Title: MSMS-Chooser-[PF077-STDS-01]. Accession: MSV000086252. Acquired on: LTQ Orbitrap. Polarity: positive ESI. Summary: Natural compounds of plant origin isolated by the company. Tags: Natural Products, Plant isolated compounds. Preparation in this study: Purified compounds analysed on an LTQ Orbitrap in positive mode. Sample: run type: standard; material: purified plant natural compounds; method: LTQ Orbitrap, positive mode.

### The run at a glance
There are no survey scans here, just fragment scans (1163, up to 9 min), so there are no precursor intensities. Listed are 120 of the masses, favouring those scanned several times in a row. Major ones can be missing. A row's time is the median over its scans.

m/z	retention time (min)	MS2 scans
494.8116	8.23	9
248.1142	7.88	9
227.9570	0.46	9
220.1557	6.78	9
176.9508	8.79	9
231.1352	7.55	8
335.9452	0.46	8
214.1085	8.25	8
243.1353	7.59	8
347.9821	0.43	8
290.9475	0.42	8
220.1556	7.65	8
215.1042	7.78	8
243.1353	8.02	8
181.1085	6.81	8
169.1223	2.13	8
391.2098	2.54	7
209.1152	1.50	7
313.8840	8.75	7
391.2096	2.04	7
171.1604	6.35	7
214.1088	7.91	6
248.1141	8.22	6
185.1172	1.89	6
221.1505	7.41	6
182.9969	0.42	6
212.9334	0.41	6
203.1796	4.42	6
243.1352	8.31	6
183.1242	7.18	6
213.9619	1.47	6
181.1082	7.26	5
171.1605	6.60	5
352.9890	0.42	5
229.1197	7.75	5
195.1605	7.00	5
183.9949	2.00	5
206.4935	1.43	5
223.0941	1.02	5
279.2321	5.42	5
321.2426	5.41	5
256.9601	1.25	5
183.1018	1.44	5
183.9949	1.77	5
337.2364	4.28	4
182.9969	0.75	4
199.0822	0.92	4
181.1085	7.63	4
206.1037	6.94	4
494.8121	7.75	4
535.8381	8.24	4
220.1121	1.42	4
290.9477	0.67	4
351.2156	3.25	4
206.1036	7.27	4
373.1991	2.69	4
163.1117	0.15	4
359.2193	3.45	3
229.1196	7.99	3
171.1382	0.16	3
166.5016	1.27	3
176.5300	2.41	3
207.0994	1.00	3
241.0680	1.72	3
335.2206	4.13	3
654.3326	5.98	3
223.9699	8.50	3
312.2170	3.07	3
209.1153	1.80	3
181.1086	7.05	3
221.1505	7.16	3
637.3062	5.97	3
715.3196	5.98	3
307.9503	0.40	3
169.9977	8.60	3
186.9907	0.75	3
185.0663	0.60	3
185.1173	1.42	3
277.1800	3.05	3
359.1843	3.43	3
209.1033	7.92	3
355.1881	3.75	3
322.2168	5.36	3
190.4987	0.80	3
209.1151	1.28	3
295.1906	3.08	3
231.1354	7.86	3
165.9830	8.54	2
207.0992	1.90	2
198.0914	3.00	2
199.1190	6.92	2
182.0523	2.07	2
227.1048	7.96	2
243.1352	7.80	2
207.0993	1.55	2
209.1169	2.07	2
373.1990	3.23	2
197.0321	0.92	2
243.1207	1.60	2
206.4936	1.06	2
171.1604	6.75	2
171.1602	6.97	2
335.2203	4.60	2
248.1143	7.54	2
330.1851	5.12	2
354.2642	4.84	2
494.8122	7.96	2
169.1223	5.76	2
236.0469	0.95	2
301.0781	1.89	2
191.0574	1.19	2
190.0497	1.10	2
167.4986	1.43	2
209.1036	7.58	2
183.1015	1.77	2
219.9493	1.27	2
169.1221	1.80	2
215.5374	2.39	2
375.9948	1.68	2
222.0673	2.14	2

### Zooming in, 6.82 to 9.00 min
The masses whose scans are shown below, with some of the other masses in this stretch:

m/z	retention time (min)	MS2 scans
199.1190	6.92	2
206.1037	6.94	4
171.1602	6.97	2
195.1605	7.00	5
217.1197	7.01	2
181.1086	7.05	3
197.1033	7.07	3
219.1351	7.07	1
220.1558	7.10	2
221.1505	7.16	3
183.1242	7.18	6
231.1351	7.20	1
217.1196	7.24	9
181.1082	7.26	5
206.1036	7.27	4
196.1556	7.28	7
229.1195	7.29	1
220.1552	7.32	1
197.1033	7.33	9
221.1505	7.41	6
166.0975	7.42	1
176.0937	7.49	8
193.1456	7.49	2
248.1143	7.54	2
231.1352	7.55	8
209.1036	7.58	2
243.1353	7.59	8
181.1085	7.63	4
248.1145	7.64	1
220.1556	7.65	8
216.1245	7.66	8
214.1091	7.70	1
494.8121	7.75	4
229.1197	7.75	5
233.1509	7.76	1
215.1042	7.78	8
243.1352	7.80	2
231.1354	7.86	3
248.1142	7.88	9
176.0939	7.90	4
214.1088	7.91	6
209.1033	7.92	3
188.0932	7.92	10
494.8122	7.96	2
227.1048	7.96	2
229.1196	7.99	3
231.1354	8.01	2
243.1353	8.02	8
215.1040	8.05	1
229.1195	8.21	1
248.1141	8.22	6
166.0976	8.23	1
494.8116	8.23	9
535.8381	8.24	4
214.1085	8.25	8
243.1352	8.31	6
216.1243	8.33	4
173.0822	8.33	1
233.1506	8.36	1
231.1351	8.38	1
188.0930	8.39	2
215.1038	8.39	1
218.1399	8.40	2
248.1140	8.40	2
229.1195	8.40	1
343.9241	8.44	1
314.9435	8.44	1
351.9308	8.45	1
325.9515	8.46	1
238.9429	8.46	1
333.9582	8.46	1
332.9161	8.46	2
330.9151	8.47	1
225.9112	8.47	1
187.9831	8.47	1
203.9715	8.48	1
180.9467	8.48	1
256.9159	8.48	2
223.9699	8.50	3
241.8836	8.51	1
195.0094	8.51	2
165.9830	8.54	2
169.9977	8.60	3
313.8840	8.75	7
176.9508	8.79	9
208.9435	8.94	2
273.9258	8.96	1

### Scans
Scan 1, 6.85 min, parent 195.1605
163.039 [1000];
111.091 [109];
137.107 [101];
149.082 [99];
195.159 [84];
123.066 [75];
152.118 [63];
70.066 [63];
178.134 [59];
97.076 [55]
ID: Best ion formula, uncertain: C10H19N4+. Much of the strong signal is not assigned to this ion.

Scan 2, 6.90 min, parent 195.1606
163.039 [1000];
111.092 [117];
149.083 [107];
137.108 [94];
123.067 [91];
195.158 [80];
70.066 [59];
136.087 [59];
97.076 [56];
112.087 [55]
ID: Best ion formula, uncertain: C10H19N4+. Much of the strong signal is not assigned to this ion.

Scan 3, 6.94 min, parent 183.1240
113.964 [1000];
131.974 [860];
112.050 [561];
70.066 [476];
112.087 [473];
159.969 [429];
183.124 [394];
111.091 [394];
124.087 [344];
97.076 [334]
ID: C8H15N4O+; most likely C8H14N4O as [M+H]+. No structure assigned. (p = 0.83).
Peak formulas, by exact mass: m/z 70.066 C4H8N+ | m/z 97.076 C5H9N2+ loss of C3H6N2O | m/z 111.091 C6H11N2+ loss of C2H4N2O | m/z 112.050 C4H6N3O+ loss of C4H9N | m/z 112.087 C5H10N3+ loss of C3H5NO | m/z 124.087 C6H10N3+ loss of C2H5NO | m/z 183.124 C8H15N4O+ precursor

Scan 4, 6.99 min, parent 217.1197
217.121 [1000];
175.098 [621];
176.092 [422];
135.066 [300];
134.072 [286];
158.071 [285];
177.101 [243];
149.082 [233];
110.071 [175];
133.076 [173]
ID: Best ion formula, uncertain: C10H13N6+. (p = 0.74).
Peak formulas, by exact mass: m/z 110.071 C5H8N3+ | m/z 133.076 C8H9N2+ loss of C2H4N4 | m/z 134.072 C7H8N3+ loss of C3H5N3 | m/z 135.066 C6H7N4+ loss of C4H6N2 | m/z 149.082 C7H9N4+ loss of C3H4N2 | m/z 158.071 C9H8N3+ loss of CH5N3 | m/z 175.098 C9H11N4+ loss of CH2N2 | m/z 176.092 C8H10N5+ loss of C2H3N | m/z 217.121 C10H13N6+ precursor

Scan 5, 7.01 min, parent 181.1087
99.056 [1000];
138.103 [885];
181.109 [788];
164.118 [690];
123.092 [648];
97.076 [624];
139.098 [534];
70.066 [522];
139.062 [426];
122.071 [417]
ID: C8H13N4O+; most likely C8H12N4O as [M+H]+. No structure assigned. (p = 0.83).
Peak formulas, by exact mass: m/z 70.066 C4H8N+ | m/z 97.076 C5H9N2+ loss of C3H4N2O | m/z 99.056 C4H7N2O+ loss of C4H6N2 | m/z 122.071 C6H8N3+ loss of C2H5NO | m/z 123.092 C7H11N2+ loss of CH2N2O | m/z 138.103 C7H12N3+ loss of HNCO | m/z 139.062 C5H7N4O+ loss of C3H6 | m/z 139.098 C6H11N4+ loss of C2H2O | m/z 181.109 C8H13N4O+ precursor

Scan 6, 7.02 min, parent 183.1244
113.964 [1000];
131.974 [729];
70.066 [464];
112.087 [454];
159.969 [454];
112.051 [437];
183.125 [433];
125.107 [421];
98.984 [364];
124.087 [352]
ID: C8H15N4O+; most likely C8H14N4O as [M+H]+. No structure assigned. (p = 0.83).
Peak formulas, by exact mass: m/z 70.066 C4H8N+ | m/z 112.051 C4H6N3O+ loss of C4H9N | m/z 112.087 C5H10N3+ loss of C3H5NO | m/z 124.087 C6H10N3+ loss of C2H5NO | m/z 125.107 C7H13N2+ loss of CH2N2O | m/z 183.125 C8H15N4O+ precursor

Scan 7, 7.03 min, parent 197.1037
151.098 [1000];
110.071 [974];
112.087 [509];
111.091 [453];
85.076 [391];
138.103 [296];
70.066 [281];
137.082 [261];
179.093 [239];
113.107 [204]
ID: C8H13N4O2+; most likely C8H12N4O2 as [M+H]+. No structure assigned. (p = 0.80).
Possible structures for C8H12N4O2 [M+H]+ (probability): 0.09 2-acetamido-3-(1H-imidazol-5-yl)propanamide, CC(=O)NC(Cc1cnc[nH]1)C(N)=O | 0.06 N-acetyl-2-amino-3-(1H-imidazol-5-yl)propanamide, CC(=O)NC(=O)C(N)Cc1cnc[nH]1 | 0.03 CC(=N)NC(Cc1cnc[nH]1)C(=O)O (in silico) | 0.82 other
Peak formulas, by exact mass: m/z 70.066 C4H8N+ | m/z 85.076 C4H9N2+ | m/z 110.071 C5H8N3+ loss of C3H5NO2 | m/z 111.091 C6H11N2+ loss of C2H2N2O2 | m/z 112.087 C5H10N3+ loss of C3H3NO2 | m/z 113.107 C6H13N2+ loss of C2N2O2 | m/z 137.082 C6H9N4+ loss of C2H4O2 | m/z 138.103 C7H12N3+ loss of CHNO2 | m/z 151.098 C7H11N4+ loss of CH2O2 | m/z 179.093 C8H11N4O+ loss of H2O

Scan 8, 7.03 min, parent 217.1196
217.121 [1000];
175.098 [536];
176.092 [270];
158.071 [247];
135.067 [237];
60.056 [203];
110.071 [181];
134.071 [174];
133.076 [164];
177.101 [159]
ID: Best ion formula, uncertain: C10H13N6+. (p = 0.74).
Peak formulas, by exact mass: m/z 110.071 C5H8N3+ | m/z 133.076 C8H9N2+ loss of C2H4N4 | m/z 134.071 C7H8N3+ loss of C3H5N3 | m/z 135.067 C6H7N4+ loss of C4H6N2 | m/z 158.071 C9H8N3+ loss of CH5N3 | m/z 175.098 C9H11N4+ loss of CH2N2 | m/z 176.092 C8H10N5+ loss of C2H3N | m/z 217.121 C10H13N6+ precursor

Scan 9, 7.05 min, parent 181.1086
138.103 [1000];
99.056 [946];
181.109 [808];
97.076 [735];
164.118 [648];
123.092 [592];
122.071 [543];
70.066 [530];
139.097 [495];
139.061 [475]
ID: C8H13N4O+; most likely C8H12N4O as [M+H]+. No structure assigned. (p = 0.83).
Peak formulas, by exact mass: m/z 70.066 C4H8N+ | m/z 97.076 C5H9N2+ loss of C3H4N2O | m/z 99.056 C4H7N2O+ loss of C4H6N2 | m/z 122.071 C6H8N3+ loss of C2H5NO | m/z 123.092 C7H11N2+ loss of CH2N2O | m/z 138.103 C7H12N3+ loss of HNCO | m/z 139.061 C5H7N4O+ loss of C3H6 | m/z 139.097 C6H11N4+ loss of C2H2O | m/z 181.109 C8H13N4O+ precursor

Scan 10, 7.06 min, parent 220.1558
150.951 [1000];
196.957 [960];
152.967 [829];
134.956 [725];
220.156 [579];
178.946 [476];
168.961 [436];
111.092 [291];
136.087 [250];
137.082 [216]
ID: By mass alone: 111.092 C6H11N2+. Formula: undetermined. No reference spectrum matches.

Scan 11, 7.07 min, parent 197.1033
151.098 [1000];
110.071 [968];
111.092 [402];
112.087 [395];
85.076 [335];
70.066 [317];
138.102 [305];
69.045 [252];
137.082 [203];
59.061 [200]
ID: Best ion formula, uncertain: C8H13N4O2+. (p = 0.88).
Peak formulas, by exact mass: m/z 59.061 C2H7N2+ | m/z 69.045 C3H5N2+ | m/z 70.066 C4H8N+ | m/z 85.076 C4H9N2+ | m/z 110.071 C5H8N3+ loss of C3H5NO2 | m/z 111.092 C6H11N2+ loss of C2H2N2O2 | m/z 112.087 C5H10N3+ loss of C3H3NO2 | m/z 137.082 C6H9N4+ loss of C2H4O2 | m/z 138.102 C7H12N3+ loss of CHNO2 | m/z 151.098 C7H11N4+ loss of CH2O2

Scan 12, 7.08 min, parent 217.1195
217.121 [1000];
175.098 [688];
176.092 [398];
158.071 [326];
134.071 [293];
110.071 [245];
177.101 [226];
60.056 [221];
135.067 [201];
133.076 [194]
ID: Best ion formula, uncertain: C10H13N6+. (p = 0.81).
Peak formulas, by exact mass: m/z 110.071 C5H8N3+ | m/z 133.076 C8H9N2+ loss of C2H4N4 | m/z 134.071 C7H8N3+ loss of C3H5N3 | m/z 135.067 C6H7N4+ loss of C4H6N2 | m/z 158.071 C9H8N3+ loss of CH5N3 | m/z 175.098 C9H11N4+ loss of CH2N2 | m/z 176.092 C8H10N5+ loss of C2H3N | m/z 217.121 C10H13N6+ precursor

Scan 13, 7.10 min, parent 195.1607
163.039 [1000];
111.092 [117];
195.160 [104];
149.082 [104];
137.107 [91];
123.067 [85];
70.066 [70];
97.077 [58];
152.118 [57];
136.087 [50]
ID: Best ion formula, uncertain: C10H19N4+. Much of the strong signal is not assigned to this ion.

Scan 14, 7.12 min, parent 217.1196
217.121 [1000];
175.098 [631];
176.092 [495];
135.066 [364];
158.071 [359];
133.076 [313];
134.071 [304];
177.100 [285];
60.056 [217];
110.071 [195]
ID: Best ion formula, uncertain: C10H13N6+. (p = 0.74).
Peak formulas, by exact mass: m/z 110.071 C5H8N3+ | m/z 133.076 C8H9N2+ loss of C2H4N4 | m/z 134.071 C7H8N3+ loss of C3H5N3 | m/z 135.066 C6H7N4+ loss of C4H6N2 | m/z 158.071 C9H8N3+ loss of CH5N3 | m/z 175.098 C9H11N4+ loss of CH2N2 | m/z 176.092 C8H10N5+ loss of C2H3N | m/z 217.121 C10H13N6+ precursor

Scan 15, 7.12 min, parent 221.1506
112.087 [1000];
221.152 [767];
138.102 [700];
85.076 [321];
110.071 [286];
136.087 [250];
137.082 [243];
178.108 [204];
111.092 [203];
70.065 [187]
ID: C10H17N6+; most likely C10H16N6 as [M+H]+. No structure assigned. (p = 0.81).
Peak formulas, by exact mass: m/z 70.065 C4H8N+ | m/z 85.076 C4H9N2+ | m/z 110.071 C5H8N3+ | m/z 111.092 C6H11N2+ | m/z 112.087 C5H10N3+ | m/z 136.087 C7H10N3+ loss of C3H7N3 | m/z 137.082 C6H9N4+ loss of C4H8N2 | m/z 138.102 C7H12N3+ loss of C3H5N3 | m/z 178.108 C8H12N5+ loss of C2H5N | m/z 221.152 C10H17N6+ precursor

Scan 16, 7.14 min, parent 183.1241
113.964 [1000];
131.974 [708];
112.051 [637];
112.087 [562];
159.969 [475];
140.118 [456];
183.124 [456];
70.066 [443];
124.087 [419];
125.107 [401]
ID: C8H15N4O+; most likely C8H14N4O as [M+H]+. No structure assigned. (p = 0.80).
Peak formulas, by exact mass: m/z 70.066 C4H8N+ | m/z 112.051 C4H6N3O+ loss of C4H9N | m/z 112.087 C5H10N3+ loss of C3H5NO | m/z 124.087 C6H10N3+ loss of C2H5NO | m/z 125.107 C7H13N2+ loss of CH2N2O | m/z 140.118 C7H14N3+ loss of HNCO | m/z 183.124 C8H15N4O+ precursor

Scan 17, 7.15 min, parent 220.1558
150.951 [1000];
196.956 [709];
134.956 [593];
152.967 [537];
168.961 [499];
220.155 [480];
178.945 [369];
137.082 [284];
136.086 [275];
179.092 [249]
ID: Formula: undetermined. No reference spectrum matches.

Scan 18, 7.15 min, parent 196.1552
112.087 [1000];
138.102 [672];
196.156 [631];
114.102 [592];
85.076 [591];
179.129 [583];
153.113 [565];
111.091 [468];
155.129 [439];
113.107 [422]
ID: Ion formula C9H18N5+; adduct and structure open. (p = 0.98).
Peak formulas, by exact mass: m/z 85.076 C4H9N2+ | m/z 111.091 C6H11N2+ loss of C3H7N3 | m/z 112.087 C5H10N3+ loss of C4H8N2 | m/z 113.107 C6H13N2+ loss of C3H5N3 | m/z 114.102 C5H12N3+ loss of C4H6N2 | m/z 138.102 C7H12N3+ loss of C2H6N2 | m/z 153.113 C7H13N4+ loss of C2H5N | m/z 155.129 C7H15N4+ loss of C2H3N | m/z 179.129 C9H15N4+ loss of NH3 | m/z 196.156 C9H18N5+ precursor

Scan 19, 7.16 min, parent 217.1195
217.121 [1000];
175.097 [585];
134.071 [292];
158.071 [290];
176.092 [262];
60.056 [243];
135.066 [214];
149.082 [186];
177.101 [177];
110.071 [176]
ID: Best ion formula, uncertain: C10H13N6+. (p = 0.81).
Peak formulas, by exact mass: m/z 110.071 C5H8N3+ | m/z 134.071 C7H8N3+ loss of C3H5N3 | m/z 135.066 C6H7N4+ loss of C4H6N2 | m/z 149.082 C7H9N4+ loss of C3H4N2 | m/z 158.071 C9H8N3+ loss of CH5N3 | m/z 175.097 C9H11N4+ loss of CH2N2 | m/z 176.092 C8H10N5+ loss of C2H3N | m/z 217.121 C10H13N6+ precursor

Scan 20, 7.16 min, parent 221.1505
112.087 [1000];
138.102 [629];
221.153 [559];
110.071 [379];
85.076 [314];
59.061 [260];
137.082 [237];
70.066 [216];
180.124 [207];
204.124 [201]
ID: C10H17N6+; most likely C10H16N6 as [M+H]+. No structure assigned. (p = 0.81).
Peak formulas, by exact mass: m/z 59.061 C2H7N2+ | m/z 70.066 C4H8N+ | m/z 85.076 C4H9N2+ | m/z 110.071 C5H8N3+ | m/z 112.087 C5H10N3+ | m/z 137.082 C6H9N4+ loss of C4H8N2 | m/z 138.102 C7H12N3+ loss of C3H5N3 | m/z 180.124 C8H14N5+ loss of C2H3N | m/z 204.124 C10H14N5+ loss of NH3 | m/z 221.153 C10H17N6+ precursor

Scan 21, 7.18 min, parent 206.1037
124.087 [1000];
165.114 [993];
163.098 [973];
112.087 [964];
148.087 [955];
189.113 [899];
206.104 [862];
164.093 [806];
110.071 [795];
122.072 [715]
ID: Best ion formula, uncertain: C9H12N5O+. This ion alone may not settle the call. (p = 0.87).
Peak formulas, by exact mass: m/z 110.071 C5H8N3+ loss of C4H4N2O | m/z 112.087 C5H10N3+ loss of C4H2N2O | m/z 122.072 C6H8N3+ loss of C3H4N2O | m/z 124.087 C6H10N3+ loss of C3H2N2O | m/z 148.087 C8H10N3+ loss of CH2N2O | m/z 163.098 C8H11N4+ loss of HNCO | m/z 164.093 C7H10N5+ loss of C2H2O | m/z 206.104 C9H12N5O+ precursor

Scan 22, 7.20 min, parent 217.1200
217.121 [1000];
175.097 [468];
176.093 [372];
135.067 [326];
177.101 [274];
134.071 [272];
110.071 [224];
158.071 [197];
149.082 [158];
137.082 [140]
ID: Best ion formula, uncertain: C10H13N6+. (p = 0.74).
Peak formulas, by exact mass: m/z 110.071 C5H8N3+ | m/z 134.071 C7H8N3+ loss of C3H5N3 | m/z 135.067 C6H7N4+ loss of C4H6N2 | m/z 137.082 C6H9N4+ loss of C4H4N2 | m/z 149.082 C7H9N4+ loss of C3H4N2 | m/z 158.071 C9H8N3+ loss of CH5N3 | m/z 175.097 C9H11N4+ loss of CH2N2 | m/z 176.093 C8H10N5+ loss of C2H3N | m/z 217.121 C10H13N6+ precursor

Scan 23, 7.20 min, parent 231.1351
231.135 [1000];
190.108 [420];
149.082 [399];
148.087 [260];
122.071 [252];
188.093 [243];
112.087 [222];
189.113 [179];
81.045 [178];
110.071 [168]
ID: Tentative formulas, best first: C11H15N6+ 0.65; C10H19N2O4+ 0.21. Assuming C11H15N6+: assigned ions: 190.108 C9H12N5+, 189.113 C10H13N4+, 188.093 C9H10N5+, 149.082 C7H9N4+, 148.087 C8H10N3+, 122.071 C6H8N3+, 112.087 C5H10N3+, 110.071 C5H8N3+, 81.045 C4H5N2+. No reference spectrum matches.

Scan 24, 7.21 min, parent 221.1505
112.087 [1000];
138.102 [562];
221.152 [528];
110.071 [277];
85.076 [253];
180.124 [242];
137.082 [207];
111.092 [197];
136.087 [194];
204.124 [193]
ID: C10H17N6+; most likely C10H16N6 as [M+H]+. No structure assigned. (p = 0.81).
Peak formulas, by exact mass: m/z 85.076 C4H9N2+ | m/z 110.071 C5H8N3+ | m/z 111.092 C6H11N2+ | m/z 112.087 C5H10N3+ | m/z 136.087 C7H10N3+ loss of C3H7N3 | m/z 137.082 C6H9N4+ loss of C4H8N2 | m/z 138.102 C7H12N3+ loss of C3H5N3 | m/z 180.124 C8H14N5+ loss of C2H3N | m/z 204.124 C10H14N5+ loss of NH3 | m/z 221.152 C10H17N6+ precursor

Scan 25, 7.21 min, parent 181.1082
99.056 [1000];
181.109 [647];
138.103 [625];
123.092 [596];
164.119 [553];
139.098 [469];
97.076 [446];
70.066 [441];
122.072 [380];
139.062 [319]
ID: C8H13N4O+; most likely C8H12N4O as [M+H]+. No structure assigned. (p = 0.83).
Peak formulas, by exact mass: m/z 70.066 C4H8N+ | m/z 97.076 C5H9N2+ loss of C3H4N2O | m/z 99.056 C4H7N2O+ loss of C4H6N2 | m/z 122.072 C6H8N3+ loss of C2H5NO | m/z 123.092 C7H11N2+ loss of CH2N2O | m/z 138.103 C7H12N3+ loss of HNCO | m/z 139.062 C5H7N4O+ loss of C3H6 | m/z 139.098 C6H11N4+ loss of C2H2O | m/z 181.109 C8H13N4O+ precursor

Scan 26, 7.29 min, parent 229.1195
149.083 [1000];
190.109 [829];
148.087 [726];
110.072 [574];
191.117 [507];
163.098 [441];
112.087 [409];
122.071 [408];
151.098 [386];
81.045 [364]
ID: Best ion formula, uncertain: C11H13N6+. This ion alone may not settle the call. (p = 0.89).
Peak formulas, by exact mass: m/z 81.045 C4H5N2+ | m/z 110.072 C5H8N3+ | m/z 112.087 C5H10N3+ | m/z 122.071 C6H8N3+ | m/z 148.087 C8H10N3+ loss of C3H3N3 | m/z 149.083 C7H9N4+ loss of C4H4N2 | m/z 151.098 C7H11N4+ loss of C4H2N2 | m/z 163.098 C8H11N4+ loss of C3H2N2 | m/z 190.109 C9H12N5+ loss of C2HN

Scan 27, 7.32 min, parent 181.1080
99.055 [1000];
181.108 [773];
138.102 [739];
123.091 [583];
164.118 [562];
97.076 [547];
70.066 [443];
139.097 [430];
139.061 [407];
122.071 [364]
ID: Best ion formula, uncertain: C8H13N4O+. (p = 0.90).
Peak formulas, by exact mass: m/z 70.066 C4H8N+ | m/z 97.076 C5H9N2+ loss of C3H4N2O | m/z 99.055 C4H7N2O+ loss of C4H6N2 | m/z 122.071 C6H8N3+ loss of C2H5NO | m/z 123.091 C7H11N2+ loss of CH2N2O | m/z 138.102 C7H12N3+ loss of HNCO | m/z 139.061 C5H7N4O+ loss of C3H6 | m/z 139.097 C6H11N4+ loss of C2H2O | m/z 181.108 C8H13N4O+ precursor

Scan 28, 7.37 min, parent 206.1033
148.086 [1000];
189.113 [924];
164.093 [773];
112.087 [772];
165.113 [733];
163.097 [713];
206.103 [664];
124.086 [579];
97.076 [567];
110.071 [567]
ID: Ion formula C9H12N5O+; adduct and structure open. This ion alone may not settle the call. (p = 0.90).
Peak formulas, by exact mass: m/z 97.076 C5H9N2+ | m/z 110.071 C5H8N3+ loss of C4H4N2O | m/z 112.087 C5H10N3+ loss of C4H2N2O | m/z 124.086 C6H10N3+ loss of C3H2N2O | m/z 148.086 C8H10N3+ loss of CH2N2O | m/z 163.097 C8H11N4+ loss of HNCO | m/z 164.093 C7H10N5+ loss of C2H2O | m/z 206.103 C9H12N5O+ precursor

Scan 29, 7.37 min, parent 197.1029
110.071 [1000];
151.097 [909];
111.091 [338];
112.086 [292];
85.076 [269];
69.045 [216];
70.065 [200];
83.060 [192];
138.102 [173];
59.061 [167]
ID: Ion formula C8H13N4O2+; adduct and structure open. (p = 0.96).
Peak formulas, by exact mass: m/z 59.061 C2H7N2+ | m/z 69.045 C3H5N2+ | m/z 70.065 C4H8N+ | m/z 83.060 C4H7N2+ | m/z 85.076 C4H9N2+ | m/z 110.071 C5H8N3+ loss of C3H5NO2 | m/z 111.091 C6H11N2+ loss of C2H2N2O2 | m/z 112.086 C5H10N3+ loss of C3H3NO2 | m/z 138.102 C7H12N3+ loss of CHNO2 | m/z 151.097 C7H11N4+ loss of CH2O2

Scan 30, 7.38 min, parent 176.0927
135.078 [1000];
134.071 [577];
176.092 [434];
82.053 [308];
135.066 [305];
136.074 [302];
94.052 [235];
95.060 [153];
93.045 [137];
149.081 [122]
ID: Ion formula C8H10N5+; adduct and structure open. (p = 0.99).
Peak formulas, by exact mass: m/z 93.045 C5H5N2+ loss of C3H5N3 | m/z 95.060 C5H7N2+ loss of C3H3N3 | m/z 134.071 C7H8N3+ loss of CH2N2 | m/z 135.066 C6H7N4+ loss of C2H3N | m/z 149.081 C7H9N4+ loss of HCN | m/z 176.092 C8H10N5+ precursor

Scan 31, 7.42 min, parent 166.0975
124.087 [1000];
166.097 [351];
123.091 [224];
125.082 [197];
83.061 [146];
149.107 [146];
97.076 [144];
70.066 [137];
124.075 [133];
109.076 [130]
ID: C8H12N3O+; most likely C8H11N3O as [M+H]+. No structure assigned. (p = 0.81).
Peak formulas, by exact mass: m/z 70.066 C4H8N+ loss of C4H4N2O | m/z 83.061 C4H7N2+ loss of C4H5NO | m/z 97.076 C5H9N2+ loss of C3H3NO | m/z 109.076 C6H9N2+ loss of C2H3NO | m/z 123.091 C7H11N2+ loss of HNCO | m/z 124.075 C7H10NO+ loss of CH2N2 | m/z 124.087 C6H10N3+ loss of C2H2O | m/z 166.097 C8H12N3O+ precursor

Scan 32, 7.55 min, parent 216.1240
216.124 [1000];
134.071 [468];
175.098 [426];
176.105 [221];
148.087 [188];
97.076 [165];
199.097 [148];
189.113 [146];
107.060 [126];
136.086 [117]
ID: Ion formula C11H14N5+; adduct and structure open. (p = 1.00).
Peak formulas, by exact mass: m/z 97.076 C5H9N2+ | m/z 107.060 C6H7N2+ | m/z 134.071 C7H8N3+ loss of C4H6N2 | m/z 136.086 C7H10N3+ loss of C4H4N2 | m/z 148.087 C8H10N3+ loss of C3H4N2 | m/z 175.098 C9H11N4+ loss of C2H3N | m/z 189.113 C10H13N4+ loss of HCN | m/z 199.097 C11H11N4+ loss of NH3 | m/z 216.124 C11H14N5+ precursor

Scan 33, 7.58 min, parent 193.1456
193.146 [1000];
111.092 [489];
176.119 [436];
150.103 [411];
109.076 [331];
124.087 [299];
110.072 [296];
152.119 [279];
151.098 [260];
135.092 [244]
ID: Best ion formula, uncertain: C10H17N4+. (p = 0.81).
Peak formulas, by exact mass: m/z 109.076 C6H9N2+ loss of C4H8N2 | m/z 110.072 C5H8N3+ loss of C5H9N | m/z 111.092 C6H11N2+ loss of C4H6N2 | m/z 124.087 C6H10N3+ loss of C4H7N | m/z 135.092 C8H11N2+ loss of C2H6N2 | m/z 150.103 C8H12N3+ loss of C2H5N | m/z 151.098 C7H11N4+ loss of C3H6 | m/z 152.119 C8H14N3+ loss of C2H3N | m/z 176.119 C10H14N3+ loss of NH3 | m/z 193.146 C10H17N4+ precursor

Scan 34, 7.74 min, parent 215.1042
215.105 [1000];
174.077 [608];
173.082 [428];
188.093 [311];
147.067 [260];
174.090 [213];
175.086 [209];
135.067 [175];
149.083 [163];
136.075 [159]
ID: Ion formula C10H11N6+; adduct and structure open. (p = 0.99).
Peak formulas, by exact mass: m/z 135.067 C6H7N4+ loss of C4H4N2 | m/z 147.067 C7H7N4+ loss of C3H4N2 | m/z 149.083 C7H9N4+ loss of C3H2N2 | m/z 173.082 C9H9N4+ loss of CH2N2 | m/z 174.077 C8H8N5+ loss of C2H3N | m/z 188.093 C9H10N5+ loss of HCN | m/z 215.105 C10H11N6+ precursor

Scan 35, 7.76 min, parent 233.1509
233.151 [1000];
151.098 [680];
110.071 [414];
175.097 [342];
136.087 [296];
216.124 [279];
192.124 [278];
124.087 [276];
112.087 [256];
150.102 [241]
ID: Ion formula C11H17N6+; adduct and structure open. This ion alone may not settle the call. (p = 0.98).
Peak formulas, by exact mass: m/z 110.071 C5H8N3+ | m/z 112.087 C5H10N3+ | m/z 124.087 C6H10N3+ | m/z 136.087 C7H10N3+ loss of C4H7N3 | m/z 150.102 C8H12N3+ loss of C3H5N3 | m/z 151.098 C7H11N4+ loss of C4H6N2 | m/z 175.097 C9H11N4+ loss of C2H6N2 | m/z 192.124 C9H14N5+ loss of C2H3N | m/z 216.124 C11H14N5+ loss of NH3 | m/z 233.151 C11H17N6+ precursor

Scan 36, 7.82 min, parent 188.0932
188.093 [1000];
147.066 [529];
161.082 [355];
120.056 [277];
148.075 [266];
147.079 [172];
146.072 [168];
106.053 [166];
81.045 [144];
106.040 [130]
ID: Ion formula C9H10N5+; adduct and structure open. (p = 0.98).
Peak formulas, by exact mass: m/z 81.045 C4H5N2+ | m/z 106.040 C5H4N3+ loss of C4H6N2 | m/z 120.056 C6H6N3+ loss of C3H4N2 | m/z 146.072 C8H8N3+ loss of CH2N2 | m/z 147.066 C7H7N4+ loss of C2H3N | m/z 161.082 C8H9N4+ loss of HCN | m/z 188.093 C9H10N5+ precursor

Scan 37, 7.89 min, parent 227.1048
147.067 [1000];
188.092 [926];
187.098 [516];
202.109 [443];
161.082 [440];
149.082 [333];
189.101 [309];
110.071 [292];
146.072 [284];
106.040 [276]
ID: Formula: undetermined. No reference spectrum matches.

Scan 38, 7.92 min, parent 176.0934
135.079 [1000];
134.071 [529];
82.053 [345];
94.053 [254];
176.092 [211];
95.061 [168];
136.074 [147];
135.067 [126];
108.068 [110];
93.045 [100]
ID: Ion formula C8H10N5+; adduct and structure open. (p = 0.99).
Peak formulas, by exact mass: m/z 93.045 C5H5N2+ loss of C3H5N3 | m/z 95.061 C5H7N2+ loss of C3H3N3 | m/z 134.071 C7H8N3+ loss of CH2N2 | m/z 135.067 C6H7N4+ loss of C2H3N | m/z 176.092 C8H10N5+ precursor

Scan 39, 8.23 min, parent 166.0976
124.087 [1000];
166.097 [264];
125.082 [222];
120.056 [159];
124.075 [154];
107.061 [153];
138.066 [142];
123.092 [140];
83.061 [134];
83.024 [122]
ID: C8H12N3O+; most likely C8H11N3O as [M+H]+. No structure assigned. (p = 0.92).
Peak formulas, by exact mass: m/z 83.024 C3H3N2O+ loss of C5H9N | m/z 83.061 C4H7N2+ loss of C4H5NO | m/z 107.061 C6H7N2+ loss of C2H5NO | m/z 120.056 C6H6N3+ loss of C2H6O | m/z 123.092 C7H11N2+ loss of HNCO | m/z 124.075 C7H10NO+ loss of CH2N2 | m/z 124.087 C6H10N3+ loss of C2H2O | m/z 138.066 C6H8N3O+ loss of C2H4 | m/z 166.097 C8H12N3O+ precursor

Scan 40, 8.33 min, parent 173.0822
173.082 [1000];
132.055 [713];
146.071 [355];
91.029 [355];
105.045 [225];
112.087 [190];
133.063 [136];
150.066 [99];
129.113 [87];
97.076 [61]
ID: Ion formula C9H9N4+; adduct and structure open. (p = 0.99).
Peak formulas, by exact mass: m/z 91.029 C5H3N2+ loss of C4H6N2 | m/z 105.045 C6H5N2+ loss of C3H4N2 | m/z 132.055 C7H6N3+ loss of C2H3N | m/z 146.071 C8H8N3+ loss of HCN | m/z 173.082 C9H9N4+ precursor

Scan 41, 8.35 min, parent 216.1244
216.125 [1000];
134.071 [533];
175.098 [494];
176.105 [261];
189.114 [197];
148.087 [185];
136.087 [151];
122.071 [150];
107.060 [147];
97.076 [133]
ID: Ion formula C11H14N5+; adduct and structure open. (p = 1.00).
Peak formulas, by exact mass: m/z 97.076 C5H9N2+ | m/z 107.060 C6H7N2+ | m/z 122.071 C6H8N3+ loss of C5H6N2 | m/z 134.071 C7H8N3+ loss of C4H6N2 | m/z 136.087 C7H10N3+ loss of C4H4N2 | m/z 148.087 C8H10N3+ loss of C3H4N2 | m/z 175.098 C9H11N4+ loss of C2H3N | m/z 189.114 C10H13N4+ loss of HCN | m/z 216.125 C11H14N5+ precursor

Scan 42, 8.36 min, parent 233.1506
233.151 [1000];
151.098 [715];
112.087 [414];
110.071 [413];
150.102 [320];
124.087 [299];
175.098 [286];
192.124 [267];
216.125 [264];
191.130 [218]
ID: Ion formula C11H17N6+; adduct and structure open. This ion alone may not settle the call. (p = 0.98).
Peak formulas, by exact mass: m/z 110.071 C5H8N3+ | m/z 112.087 C5H10N3+ | m/z 124.087 C6H10N3+ | m/z 150.102 C8H12N3+ loss of C3H5N3 | m/z 151.098 C7H11N4+ loss of C4H6N2 | m/z 175.098 C9H11N4+ loss of C2H6N2 | m/z 191.130 C10H15N4+ loss of CH2N2 | m/z 192.124 C9H14N5+ loss of C2H3N | m/z 216.125 C11H14N5+ loss of NH3 | m/z 233.151 C11H17N6+ precursor

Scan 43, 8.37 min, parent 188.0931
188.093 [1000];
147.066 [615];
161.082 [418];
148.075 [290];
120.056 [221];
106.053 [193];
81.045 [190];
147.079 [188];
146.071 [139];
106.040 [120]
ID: Ion formula C9H10N5+; adduct and structure open. (p = 0.98).
Peak formulas, by exact mass: m/z 81.045 C4H5N2+ | m/z 106.040 C5H4N3+ loss of C4H6N2 | m/z 120.056 C6H6N3+ loss of C3H4N2 | m/z 146.071 C8H8N3+ loss of CH2N2 | m/z 147.066 C7H7N4+ loss of C2H3N | m/z 161.082 C8H9N4+ loss of HCN | m/z 188.093 C9H10N5+ precursor

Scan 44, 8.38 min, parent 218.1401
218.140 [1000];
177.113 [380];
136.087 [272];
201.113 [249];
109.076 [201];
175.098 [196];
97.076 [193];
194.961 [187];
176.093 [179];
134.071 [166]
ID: Best ion formula, uncertain: C11H16N5+. A better scan would help confirm this. (p = 0.87).
Peak formulas, by exact mass: m/z 97.076 C5H9N2+ | m/z 109.076 C6H9N2+ | m/z 134.071 C7H8N3+ loss of C4H8N2 | m/z 136.087 C7H10N3+ loss of C4H6N2 | m/z 175.098 C9H11N4+ loss of C2H5N | m/z 176.093 C8H10N5+ loss of C3H6 | m/z 201.113 C11H13N4+ loss of NH3 | m/z 218.140 C11H16N5+ precursor

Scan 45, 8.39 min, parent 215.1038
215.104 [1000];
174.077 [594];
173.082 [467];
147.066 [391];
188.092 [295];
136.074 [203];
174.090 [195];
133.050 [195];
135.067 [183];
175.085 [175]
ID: Ion formula C10H11N6+; adduct and structure open. (p = 0.99).
Peak formulas, by exact mass: m/z 133.050 C6H5N4+ loss of C4H6N2 | m/z 135.067 C6H7N4+ loss of C4H4N2 | m/z 147.066 C7H7N4+ loss of C3H4N2 | m/z 173.082 C9H9N4+ loss of CH2N2 | m/z 174.077 C8H8N5+ loss of C2H3N | m/z 188.092 C9H10N5+ loss of HCN | m/z 215.104 C10H11N6+ precursor

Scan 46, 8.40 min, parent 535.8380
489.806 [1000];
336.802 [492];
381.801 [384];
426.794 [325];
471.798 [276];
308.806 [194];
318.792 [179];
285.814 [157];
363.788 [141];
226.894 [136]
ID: Likely inorganic or metal-containing ion. (p = 0.80)

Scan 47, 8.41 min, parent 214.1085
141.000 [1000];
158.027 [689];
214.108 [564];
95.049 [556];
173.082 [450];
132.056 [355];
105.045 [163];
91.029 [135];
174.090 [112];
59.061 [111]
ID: Best ion formula, uncertain: C11H12N5+.

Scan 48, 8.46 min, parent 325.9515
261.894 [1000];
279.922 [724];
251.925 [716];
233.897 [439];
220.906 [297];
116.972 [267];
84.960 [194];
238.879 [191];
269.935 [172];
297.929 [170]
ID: Likely inorganic or metal-containing ion. (p = 0.80)

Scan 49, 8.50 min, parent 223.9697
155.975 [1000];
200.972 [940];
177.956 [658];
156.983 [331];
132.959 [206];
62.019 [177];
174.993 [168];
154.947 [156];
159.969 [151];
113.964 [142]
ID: Likely inorganic or metal-containing ion. (p = 0.80)

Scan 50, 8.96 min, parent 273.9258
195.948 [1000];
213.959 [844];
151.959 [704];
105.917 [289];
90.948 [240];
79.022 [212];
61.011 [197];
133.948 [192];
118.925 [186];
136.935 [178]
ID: Likely iron adduct ion: FeC10H4NO3S+. (p = 0.82)

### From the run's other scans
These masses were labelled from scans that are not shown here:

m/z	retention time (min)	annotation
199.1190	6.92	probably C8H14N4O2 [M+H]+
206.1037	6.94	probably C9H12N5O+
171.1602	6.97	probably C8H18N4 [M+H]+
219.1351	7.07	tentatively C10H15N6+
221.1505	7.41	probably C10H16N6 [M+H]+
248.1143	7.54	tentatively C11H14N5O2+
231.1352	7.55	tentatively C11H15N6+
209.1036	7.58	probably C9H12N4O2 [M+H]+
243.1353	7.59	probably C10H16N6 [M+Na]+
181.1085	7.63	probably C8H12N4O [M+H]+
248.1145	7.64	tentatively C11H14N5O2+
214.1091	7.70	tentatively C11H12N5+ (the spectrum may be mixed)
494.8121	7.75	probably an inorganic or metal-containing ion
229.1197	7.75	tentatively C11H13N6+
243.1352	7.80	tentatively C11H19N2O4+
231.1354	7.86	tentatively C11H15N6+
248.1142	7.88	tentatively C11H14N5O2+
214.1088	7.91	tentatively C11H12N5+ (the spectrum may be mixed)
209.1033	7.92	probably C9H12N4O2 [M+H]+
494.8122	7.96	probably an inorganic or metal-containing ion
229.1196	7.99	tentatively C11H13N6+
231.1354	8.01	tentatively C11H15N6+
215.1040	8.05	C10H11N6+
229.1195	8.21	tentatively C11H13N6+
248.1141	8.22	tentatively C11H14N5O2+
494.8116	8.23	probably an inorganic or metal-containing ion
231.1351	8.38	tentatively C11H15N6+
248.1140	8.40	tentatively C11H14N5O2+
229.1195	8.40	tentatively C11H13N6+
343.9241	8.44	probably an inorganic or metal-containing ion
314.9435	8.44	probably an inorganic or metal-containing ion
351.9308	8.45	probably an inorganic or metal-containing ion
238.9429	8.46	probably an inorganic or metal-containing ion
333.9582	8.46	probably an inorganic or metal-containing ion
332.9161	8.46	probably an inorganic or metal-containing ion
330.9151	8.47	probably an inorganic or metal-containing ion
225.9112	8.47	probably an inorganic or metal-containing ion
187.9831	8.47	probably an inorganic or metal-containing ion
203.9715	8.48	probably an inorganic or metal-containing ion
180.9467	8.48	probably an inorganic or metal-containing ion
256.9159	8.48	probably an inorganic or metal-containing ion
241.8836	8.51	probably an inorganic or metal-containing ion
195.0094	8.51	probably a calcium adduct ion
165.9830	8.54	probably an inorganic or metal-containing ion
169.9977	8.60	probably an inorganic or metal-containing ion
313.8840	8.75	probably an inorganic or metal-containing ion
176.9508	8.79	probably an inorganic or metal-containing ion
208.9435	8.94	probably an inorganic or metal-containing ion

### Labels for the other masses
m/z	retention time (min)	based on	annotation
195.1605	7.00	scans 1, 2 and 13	tentatively C10H19N4+ (the spectrum may be mixed)
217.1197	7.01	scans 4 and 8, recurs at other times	tentatively C10H13N6+ (perhaps background, or a peak's tail)
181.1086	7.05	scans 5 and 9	probably C8H12N4O [M+H]+
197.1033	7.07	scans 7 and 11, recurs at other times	probably C8H12N4O2 [M+H]+ (perhaps background, or a peak's tail)
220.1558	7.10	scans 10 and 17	no label
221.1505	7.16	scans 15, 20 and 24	probably C10H16N6 [M+H]+
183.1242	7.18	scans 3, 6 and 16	probably C8H14N4O [M+H]+
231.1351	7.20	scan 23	no label
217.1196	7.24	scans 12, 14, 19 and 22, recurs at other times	tentatively C10H13N6+ (perhaps background, or a peak's tail)
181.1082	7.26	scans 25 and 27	probably C8H12N4O [M+H]+
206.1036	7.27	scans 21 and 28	tentatively C9H12N5O+
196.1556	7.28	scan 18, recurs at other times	C9H18N5+ (perhaps background, or a peak's tail)
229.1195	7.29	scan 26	tentatively C11H13N6+
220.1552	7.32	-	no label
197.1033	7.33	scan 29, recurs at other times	C8H13N4O2+ (perhaps background, or a peak's tail)
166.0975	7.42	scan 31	probably C8H11N3O [M+H]+
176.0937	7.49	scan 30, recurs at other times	C8H10N5+ (perhaps background, or a peak's tail)
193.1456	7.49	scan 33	tentatively C10H17N4+
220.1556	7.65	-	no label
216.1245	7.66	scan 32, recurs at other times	C11H14N5+ (perhaps background, or a peak's tail)
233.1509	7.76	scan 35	probably C11H17N6+
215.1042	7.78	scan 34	C10H11N6+
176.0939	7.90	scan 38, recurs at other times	C8H10N5+ (perhaps background, or a peak's tail)
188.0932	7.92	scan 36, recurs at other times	C9H10N5+ (perhaps background, or a peak's tail)
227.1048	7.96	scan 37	no label
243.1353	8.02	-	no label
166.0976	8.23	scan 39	probably C8H11N3O [M+H]+
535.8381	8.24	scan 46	probably an inorganic or metal-containing ion
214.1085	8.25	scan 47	tentatively C11H12N5+
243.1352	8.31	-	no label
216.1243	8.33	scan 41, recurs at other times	C11H14N5+ (perhaps background, or a peak's tail)
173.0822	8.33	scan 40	C9H9N4+
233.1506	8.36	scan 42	probably C11H17N6+
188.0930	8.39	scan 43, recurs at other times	C9H10N5+ (perhaps background, or a peak's tail)
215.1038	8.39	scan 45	C10H11N6+
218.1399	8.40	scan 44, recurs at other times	tentatively C11H16N5+ (perhaps background, or a peak's tail)
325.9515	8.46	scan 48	probably an inorganic or metal-containing ion
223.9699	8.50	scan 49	probably an inorganic or metal-containing ion
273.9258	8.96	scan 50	probably an iron adduct ion